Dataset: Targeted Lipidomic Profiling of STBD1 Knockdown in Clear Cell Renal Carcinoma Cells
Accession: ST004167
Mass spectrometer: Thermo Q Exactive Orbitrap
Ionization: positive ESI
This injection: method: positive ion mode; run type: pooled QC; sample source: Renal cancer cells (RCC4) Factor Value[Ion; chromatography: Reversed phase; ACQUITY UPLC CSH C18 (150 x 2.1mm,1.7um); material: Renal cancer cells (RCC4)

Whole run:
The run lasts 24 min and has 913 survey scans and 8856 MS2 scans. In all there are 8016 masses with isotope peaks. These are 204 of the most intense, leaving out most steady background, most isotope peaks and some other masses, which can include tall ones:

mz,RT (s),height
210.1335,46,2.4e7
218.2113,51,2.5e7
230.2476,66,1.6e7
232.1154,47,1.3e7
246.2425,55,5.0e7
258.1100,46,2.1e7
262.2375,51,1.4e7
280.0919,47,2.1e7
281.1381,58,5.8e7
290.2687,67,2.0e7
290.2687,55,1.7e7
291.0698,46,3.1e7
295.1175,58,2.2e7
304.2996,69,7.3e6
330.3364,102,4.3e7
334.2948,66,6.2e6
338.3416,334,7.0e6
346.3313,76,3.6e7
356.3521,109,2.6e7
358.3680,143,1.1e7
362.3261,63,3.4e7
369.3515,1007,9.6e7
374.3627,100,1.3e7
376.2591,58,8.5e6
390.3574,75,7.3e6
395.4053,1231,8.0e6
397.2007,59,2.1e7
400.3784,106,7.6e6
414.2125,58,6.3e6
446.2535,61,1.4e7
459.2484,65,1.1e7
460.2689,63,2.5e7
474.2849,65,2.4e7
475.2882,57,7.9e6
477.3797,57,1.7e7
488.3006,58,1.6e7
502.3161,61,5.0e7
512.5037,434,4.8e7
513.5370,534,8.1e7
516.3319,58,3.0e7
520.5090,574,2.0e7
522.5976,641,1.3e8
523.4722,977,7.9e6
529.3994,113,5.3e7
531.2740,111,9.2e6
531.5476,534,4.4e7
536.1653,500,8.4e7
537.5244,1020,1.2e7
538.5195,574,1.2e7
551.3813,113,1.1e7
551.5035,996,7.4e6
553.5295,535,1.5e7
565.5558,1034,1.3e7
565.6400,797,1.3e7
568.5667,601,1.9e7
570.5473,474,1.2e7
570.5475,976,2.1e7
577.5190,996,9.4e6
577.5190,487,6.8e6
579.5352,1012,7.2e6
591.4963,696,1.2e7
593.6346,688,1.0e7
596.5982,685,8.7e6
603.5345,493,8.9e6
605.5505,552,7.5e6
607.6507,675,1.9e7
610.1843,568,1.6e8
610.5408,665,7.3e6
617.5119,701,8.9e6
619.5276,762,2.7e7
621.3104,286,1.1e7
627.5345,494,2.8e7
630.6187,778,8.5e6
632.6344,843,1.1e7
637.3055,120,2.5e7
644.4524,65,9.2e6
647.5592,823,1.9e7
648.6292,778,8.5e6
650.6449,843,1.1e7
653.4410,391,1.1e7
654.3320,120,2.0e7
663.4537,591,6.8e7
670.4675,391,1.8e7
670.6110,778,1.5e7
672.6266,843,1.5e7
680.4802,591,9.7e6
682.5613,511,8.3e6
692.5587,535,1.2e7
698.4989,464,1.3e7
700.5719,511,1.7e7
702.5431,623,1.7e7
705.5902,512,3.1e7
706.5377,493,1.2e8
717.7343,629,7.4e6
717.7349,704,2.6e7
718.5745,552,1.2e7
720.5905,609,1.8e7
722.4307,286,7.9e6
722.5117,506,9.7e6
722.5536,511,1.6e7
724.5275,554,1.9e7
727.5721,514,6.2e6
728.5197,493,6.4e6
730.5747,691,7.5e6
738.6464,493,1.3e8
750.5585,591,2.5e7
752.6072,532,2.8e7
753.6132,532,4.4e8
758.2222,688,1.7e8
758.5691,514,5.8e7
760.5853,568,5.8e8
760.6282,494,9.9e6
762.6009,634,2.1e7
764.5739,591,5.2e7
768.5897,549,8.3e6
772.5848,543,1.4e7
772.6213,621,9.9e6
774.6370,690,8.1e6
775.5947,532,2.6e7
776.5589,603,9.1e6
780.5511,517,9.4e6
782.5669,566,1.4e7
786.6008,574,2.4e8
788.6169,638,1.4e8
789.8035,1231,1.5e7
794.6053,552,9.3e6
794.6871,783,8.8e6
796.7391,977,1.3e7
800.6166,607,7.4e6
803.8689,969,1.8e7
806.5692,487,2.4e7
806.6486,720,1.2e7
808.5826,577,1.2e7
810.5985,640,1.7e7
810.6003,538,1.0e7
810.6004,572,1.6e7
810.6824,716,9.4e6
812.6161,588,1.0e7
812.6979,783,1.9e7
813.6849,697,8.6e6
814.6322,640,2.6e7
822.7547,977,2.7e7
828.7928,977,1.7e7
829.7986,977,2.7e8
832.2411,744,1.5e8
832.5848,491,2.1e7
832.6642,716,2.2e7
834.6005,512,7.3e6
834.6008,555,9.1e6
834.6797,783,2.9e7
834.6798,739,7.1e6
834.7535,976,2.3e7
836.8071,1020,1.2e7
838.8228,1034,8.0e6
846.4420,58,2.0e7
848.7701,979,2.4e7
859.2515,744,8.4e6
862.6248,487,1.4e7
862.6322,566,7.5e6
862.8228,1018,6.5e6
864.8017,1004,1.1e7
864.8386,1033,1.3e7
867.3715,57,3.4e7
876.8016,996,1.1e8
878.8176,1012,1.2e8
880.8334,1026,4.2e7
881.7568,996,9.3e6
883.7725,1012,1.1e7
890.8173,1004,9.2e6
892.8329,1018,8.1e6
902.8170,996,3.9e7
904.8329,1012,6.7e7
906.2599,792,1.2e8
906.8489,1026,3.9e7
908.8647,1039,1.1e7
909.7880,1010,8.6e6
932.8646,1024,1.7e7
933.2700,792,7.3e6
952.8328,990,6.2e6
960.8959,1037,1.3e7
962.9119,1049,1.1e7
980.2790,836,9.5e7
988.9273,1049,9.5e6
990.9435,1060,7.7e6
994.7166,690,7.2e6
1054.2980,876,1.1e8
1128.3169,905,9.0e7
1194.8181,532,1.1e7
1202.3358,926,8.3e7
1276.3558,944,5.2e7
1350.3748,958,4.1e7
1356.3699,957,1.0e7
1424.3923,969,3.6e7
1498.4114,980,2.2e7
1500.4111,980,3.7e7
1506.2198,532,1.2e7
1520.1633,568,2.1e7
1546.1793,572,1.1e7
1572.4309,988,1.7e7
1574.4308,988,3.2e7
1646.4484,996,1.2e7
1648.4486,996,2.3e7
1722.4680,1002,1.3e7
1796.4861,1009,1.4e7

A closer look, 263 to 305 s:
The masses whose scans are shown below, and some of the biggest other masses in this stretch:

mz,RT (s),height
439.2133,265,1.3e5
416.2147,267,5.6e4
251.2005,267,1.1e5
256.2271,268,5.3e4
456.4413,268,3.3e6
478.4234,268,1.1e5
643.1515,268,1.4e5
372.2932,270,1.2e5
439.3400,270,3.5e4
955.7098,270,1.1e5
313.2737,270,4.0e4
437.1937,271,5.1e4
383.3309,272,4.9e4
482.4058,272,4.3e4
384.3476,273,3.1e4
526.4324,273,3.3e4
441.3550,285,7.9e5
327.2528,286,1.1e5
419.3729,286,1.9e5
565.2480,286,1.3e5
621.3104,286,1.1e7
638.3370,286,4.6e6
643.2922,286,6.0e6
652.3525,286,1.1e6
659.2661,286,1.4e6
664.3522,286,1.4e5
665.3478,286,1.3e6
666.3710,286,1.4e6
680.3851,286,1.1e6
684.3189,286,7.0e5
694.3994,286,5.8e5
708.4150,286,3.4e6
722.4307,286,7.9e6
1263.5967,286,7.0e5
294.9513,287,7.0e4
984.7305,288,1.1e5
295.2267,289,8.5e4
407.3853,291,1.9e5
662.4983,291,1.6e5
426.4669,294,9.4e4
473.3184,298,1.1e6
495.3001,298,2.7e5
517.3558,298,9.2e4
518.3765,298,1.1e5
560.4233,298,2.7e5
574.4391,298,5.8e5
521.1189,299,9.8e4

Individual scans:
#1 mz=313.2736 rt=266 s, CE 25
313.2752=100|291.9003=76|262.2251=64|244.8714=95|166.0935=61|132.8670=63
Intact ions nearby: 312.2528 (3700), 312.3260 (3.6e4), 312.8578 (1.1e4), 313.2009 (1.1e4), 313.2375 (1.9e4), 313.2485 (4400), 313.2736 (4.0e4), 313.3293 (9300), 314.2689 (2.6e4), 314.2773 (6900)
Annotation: Tentative composition C19H37O3+. A better scan would help confirm this. Much of the strong signal is not assigned to this ion. The spectrum may be mixed.

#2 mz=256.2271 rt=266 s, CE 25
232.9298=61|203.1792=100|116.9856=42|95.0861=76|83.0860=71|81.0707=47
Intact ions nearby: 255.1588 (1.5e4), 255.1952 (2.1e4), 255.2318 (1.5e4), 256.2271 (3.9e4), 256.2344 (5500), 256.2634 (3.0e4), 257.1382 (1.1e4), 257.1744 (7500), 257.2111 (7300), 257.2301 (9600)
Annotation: Composition C15H30NO2+; not identified further. The spectrum may be mixed.

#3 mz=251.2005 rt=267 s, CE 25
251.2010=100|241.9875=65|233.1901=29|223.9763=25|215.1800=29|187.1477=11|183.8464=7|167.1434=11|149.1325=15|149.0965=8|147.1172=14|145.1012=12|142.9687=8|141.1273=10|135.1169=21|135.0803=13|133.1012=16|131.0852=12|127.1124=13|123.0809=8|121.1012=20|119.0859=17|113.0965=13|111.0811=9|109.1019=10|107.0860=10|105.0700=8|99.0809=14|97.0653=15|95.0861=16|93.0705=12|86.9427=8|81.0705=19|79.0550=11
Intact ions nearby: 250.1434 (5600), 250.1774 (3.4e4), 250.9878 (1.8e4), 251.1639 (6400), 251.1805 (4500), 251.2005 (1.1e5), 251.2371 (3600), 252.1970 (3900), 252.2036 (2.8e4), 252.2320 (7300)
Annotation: Composition C16H27O2+; not identified further.
Fragment ions:
251.2010 C16H27O2+ precursor
233.1901 C16H25O+ (loss of H2O)
215.1800 C16H23+ (loss of 2 H2O)
167.1434 C11H19O+ (loss of C5H8O)
149.1325 C11H17+
149.0965 C10H13O+
147.1172 C11H15+
141.1273 C9H17O+
135.1169 C10H15+
135.0803 C9H11O+
133.1012 C10H13+
131.0852 C10H11+
127.1124 C8H15O+
123.0809 C8H11O+
121.1012 C9H13+
119.0859 C9H11+
113.0965 C7H13O+
111.0811 C7H11O+
109.1019 C8H13+
107.0860 C8H11+
105.0700 C8H9+
99.0809 C6H11O+
97.0653 C6H9O+
95.0861 C7H11+
93.0705 C7H9+
81.0705 C6H9+
79.0550 C6H7+

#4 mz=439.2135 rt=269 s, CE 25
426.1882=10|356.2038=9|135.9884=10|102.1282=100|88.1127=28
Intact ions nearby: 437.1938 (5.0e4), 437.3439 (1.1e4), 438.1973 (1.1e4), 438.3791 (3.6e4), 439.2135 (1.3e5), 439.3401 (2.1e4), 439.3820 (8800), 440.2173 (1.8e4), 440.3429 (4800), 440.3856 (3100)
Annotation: Fragments with one fitting formula: 102.1282 C6H16N+, 88.1127 C5H14N+. No confident formula. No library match.

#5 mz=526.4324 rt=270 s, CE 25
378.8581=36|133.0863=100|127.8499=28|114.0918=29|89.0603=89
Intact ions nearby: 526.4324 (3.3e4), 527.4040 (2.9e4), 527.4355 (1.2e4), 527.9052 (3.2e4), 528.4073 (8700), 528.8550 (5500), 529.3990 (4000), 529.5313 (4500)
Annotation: Tentative composition C27H60NO8+. A better scan would help confirm this.

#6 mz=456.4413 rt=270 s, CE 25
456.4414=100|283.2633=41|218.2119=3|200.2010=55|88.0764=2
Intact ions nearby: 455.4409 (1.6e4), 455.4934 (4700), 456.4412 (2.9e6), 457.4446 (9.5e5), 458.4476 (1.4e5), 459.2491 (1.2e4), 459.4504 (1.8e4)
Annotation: Composition C28H58NO3+; not identified further. A better scan would help confirm this.
Fragment ions:
456.4414 C28H58NO3+ precursor
218.2119 C12H28NO2+
200.2010 C12H26NO+
Possible structures for C28H57NO3 [M+H]+ (probability):
6-(6-hydroxyhexylamino)hexyl 2-hexyldecanoate, CCCCCCCCC(CCCCCC)C(=O)OCCCCCCNCCCCCCO: 0.05
CCCCCCC(C)(C(=O)OCCCCCCN(CC)CCCCO)C(C)CCCCC: 0.04
8-(4-hydroxybutylamino)octyl 2-hexyldecanoate, CCCCCCCCC(CCCCCC)C(=O)OCCCCCCCCNCCCCO: 0.03
7-(5-hydroxypentylamino)heptyl 2-hexyldecanoate, CCCCCCCCC(CCCCCC)C(=O)OCCCCCCCNCCCCCO: 0.03
6-[ethyl(4-hydroxybutyl)amino]hexyl 2-hexyldecanoate, CCCCCCCCC(CCCCCC)C(=O)OCCCCCCN(CC)CCCCO: 0.03
something else: 0.82

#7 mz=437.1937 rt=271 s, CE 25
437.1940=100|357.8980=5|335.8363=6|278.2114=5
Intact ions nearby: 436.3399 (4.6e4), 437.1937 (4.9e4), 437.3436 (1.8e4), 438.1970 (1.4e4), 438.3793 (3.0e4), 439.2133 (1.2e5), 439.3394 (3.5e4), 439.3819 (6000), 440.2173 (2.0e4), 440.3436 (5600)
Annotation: Tentative composition C24H30NaO6+. Another ion of the same compound would help confirm this.

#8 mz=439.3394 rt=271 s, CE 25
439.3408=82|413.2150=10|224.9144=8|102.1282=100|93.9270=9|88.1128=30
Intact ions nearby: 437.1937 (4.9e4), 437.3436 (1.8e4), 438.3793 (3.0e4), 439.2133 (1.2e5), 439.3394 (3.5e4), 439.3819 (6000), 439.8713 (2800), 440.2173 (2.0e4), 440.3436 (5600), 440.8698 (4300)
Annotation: Fragments with one fitting formula: 102.1282 C6H16N+, 88.1128 C5H14N+. No confident formula. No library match. The spectrum may be mixed.

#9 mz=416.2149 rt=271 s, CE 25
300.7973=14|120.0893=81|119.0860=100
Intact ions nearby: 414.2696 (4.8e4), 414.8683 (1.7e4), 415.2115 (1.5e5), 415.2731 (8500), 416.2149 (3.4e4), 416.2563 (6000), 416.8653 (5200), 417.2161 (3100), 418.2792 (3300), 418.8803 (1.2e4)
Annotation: Tentative composition C24H31O6+. The selected precursor is its M+1 isotope peak.

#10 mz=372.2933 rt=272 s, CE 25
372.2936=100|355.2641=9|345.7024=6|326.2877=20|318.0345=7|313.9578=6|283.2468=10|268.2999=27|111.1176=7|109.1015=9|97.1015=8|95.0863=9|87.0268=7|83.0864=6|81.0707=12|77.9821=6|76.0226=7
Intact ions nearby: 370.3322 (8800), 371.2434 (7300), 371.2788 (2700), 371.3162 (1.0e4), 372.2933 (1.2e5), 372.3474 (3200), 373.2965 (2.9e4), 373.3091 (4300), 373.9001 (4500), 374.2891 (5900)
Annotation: Composition C21H42NO2S+; not identified further.

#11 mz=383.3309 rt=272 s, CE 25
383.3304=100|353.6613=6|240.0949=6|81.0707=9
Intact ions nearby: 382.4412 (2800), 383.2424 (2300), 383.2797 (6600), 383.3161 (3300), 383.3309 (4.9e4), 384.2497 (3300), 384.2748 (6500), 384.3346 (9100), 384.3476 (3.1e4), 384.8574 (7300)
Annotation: Tentative composition C27H43O+. A better scan would help confirm this.

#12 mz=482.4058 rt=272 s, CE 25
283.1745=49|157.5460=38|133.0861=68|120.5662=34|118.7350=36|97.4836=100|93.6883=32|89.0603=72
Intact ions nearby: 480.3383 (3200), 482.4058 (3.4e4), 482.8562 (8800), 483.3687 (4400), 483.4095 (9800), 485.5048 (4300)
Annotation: Likely formula C25H52O7 ([M+NH4]+, ion C25H56NO7+). Much of the strong signal is not assigned to this ion.

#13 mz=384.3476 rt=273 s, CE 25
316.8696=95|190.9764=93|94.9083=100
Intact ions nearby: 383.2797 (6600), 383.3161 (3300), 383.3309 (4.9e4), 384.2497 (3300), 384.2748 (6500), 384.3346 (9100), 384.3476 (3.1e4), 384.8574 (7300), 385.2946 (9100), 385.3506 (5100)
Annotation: Tentative composition C23H46NO3+. Much of the strong signal is not assigned to this ion.

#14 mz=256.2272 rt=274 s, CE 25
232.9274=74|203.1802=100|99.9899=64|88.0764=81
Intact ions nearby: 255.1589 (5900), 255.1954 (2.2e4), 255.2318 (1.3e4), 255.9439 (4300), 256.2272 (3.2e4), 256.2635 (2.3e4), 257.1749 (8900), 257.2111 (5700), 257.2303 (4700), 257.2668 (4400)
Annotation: Composition C15H30NO2+; not identified further.
Fragment ions:
203.1802 C15H23+ (loss of 2 H2O + NH3)
88.0764 C4H10NO+

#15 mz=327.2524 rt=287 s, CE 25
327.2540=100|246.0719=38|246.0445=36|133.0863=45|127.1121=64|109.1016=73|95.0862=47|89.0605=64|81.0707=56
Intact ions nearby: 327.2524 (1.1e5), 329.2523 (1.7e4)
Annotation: Composition C19H35O4+; not identified further.
Fragment ions:
327.2540 C19H35O4+ precursor
127.1121 C8H15O+
109.1016 C8H13+
95.0862 C7H11+
81.0707 C6H9+

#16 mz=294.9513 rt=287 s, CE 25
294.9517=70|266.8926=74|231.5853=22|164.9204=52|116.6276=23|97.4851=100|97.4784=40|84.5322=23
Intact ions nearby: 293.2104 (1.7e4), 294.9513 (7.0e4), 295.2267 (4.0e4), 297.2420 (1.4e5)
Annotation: Likely inorganic or metal-containing ion. A better scan would help confirm this.

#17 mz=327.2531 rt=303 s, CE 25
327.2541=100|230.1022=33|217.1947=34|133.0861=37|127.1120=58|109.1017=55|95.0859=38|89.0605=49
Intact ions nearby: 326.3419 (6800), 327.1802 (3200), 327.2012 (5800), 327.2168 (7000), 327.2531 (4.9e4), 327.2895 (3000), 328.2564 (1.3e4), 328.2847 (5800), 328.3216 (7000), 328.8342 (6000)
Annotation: Composition C19H35O4+; not identified further.
Fragment ions:
327.2541 C19H35O4+ precursor
127.1120 C8H15O+
109.1017 C8H13+
95.0859 C7H11+

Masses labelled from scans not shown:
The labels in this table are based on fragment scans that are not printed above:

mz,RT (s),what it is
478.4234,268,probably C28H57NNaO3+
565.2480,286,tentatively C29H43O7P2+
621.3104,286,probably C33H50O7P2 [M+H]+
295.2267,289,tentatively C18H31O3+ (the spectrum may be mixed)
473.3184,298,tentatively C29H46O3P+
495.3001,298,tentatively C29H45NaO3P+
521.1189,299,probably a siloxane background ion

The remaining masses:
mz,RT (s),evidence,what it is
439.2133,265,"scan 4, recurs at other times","unassigned (perhaps background, or a peak's tail)"
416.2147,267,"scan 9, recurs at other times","perhaps an isotope peak of C24H31O6+ (perhaps background, or a peak's tail)"
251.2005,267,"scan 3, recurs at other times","C16H27O2+ (perhaps background, or a peak's tail)"
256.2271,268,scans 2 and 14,probably C15H30NO2+ (the spectrum may be mixed)
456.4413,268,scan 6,probably C28H58NO3+
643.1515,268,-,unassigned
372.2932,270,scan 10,probably C21H42NO2S+
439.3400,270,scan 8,unassigned
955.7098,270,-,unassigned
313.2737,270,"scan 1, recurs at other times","tentatively C19H37O3+ (the spectrum may be mixed) (perhaps background, or a peak's tail)"
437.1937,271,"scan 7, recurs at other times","tentatively C24H30NaO6+ (perhaps background, or a peak's tail)"
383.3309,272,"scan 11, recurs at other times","tentatively C27H43O+ (perhaps background, or a peak's tail)"
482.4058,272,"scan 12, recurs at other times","probably C25H52O7 [M+NH4]+ (the spectrum may be mixed) (perhaps background, or a peak's tail)"
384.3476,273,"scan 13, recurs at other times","tentatively C23H46NO3+ (the spectrum may be mixed) (perhaps background, or a peak's tail)"
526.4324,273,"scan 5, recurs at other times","tentatively C27H60NO8+ (perhaps background, or a peak's tail)"
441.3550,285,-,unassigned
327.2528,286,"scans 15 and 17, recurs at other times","C19H35O4+ (perhaps background, or a peak's tail)"
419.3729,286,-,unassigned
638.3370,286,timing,probably [M+NH4]+ of the molecule that gives 621.3104 (C33H50O7P2)
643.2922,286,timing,probably [M+Na]+ of the molecule that gives 621.3104 (C33H50O7P2)
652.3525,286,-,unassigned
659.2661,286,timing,probably [M+K]+ of the molecule that gives 621.3104 (C33H50O7P2)
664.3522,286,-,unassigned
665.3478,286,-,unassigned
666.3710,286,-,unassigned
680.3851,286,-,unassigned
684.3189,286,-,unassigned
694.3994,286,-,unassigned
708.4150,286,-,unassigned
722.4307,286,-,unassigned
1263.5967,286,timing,probably [2M+Na]+ of the molecule that gives 621.3104 (C33H50O7P2)
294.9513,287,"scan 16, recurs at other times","probably an inorganic or metal-containing ion (perhaps background, or a peak's tail)"
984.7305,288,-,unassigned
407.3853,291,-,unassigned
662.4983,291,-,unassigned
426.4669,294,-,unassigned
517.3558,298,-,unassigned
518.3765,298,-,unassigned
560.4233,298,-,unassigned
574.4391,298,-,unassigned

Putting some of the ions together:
- At 286 s, 5 masses probably come from one molecule, C33H50O7P2: 621.3104 [M+H]+, 643.2922 [M+Na]+, 638.3370 [M+NH4]+, 659.2661 [M+K]+ and 1263.5967 [2M+Na]+.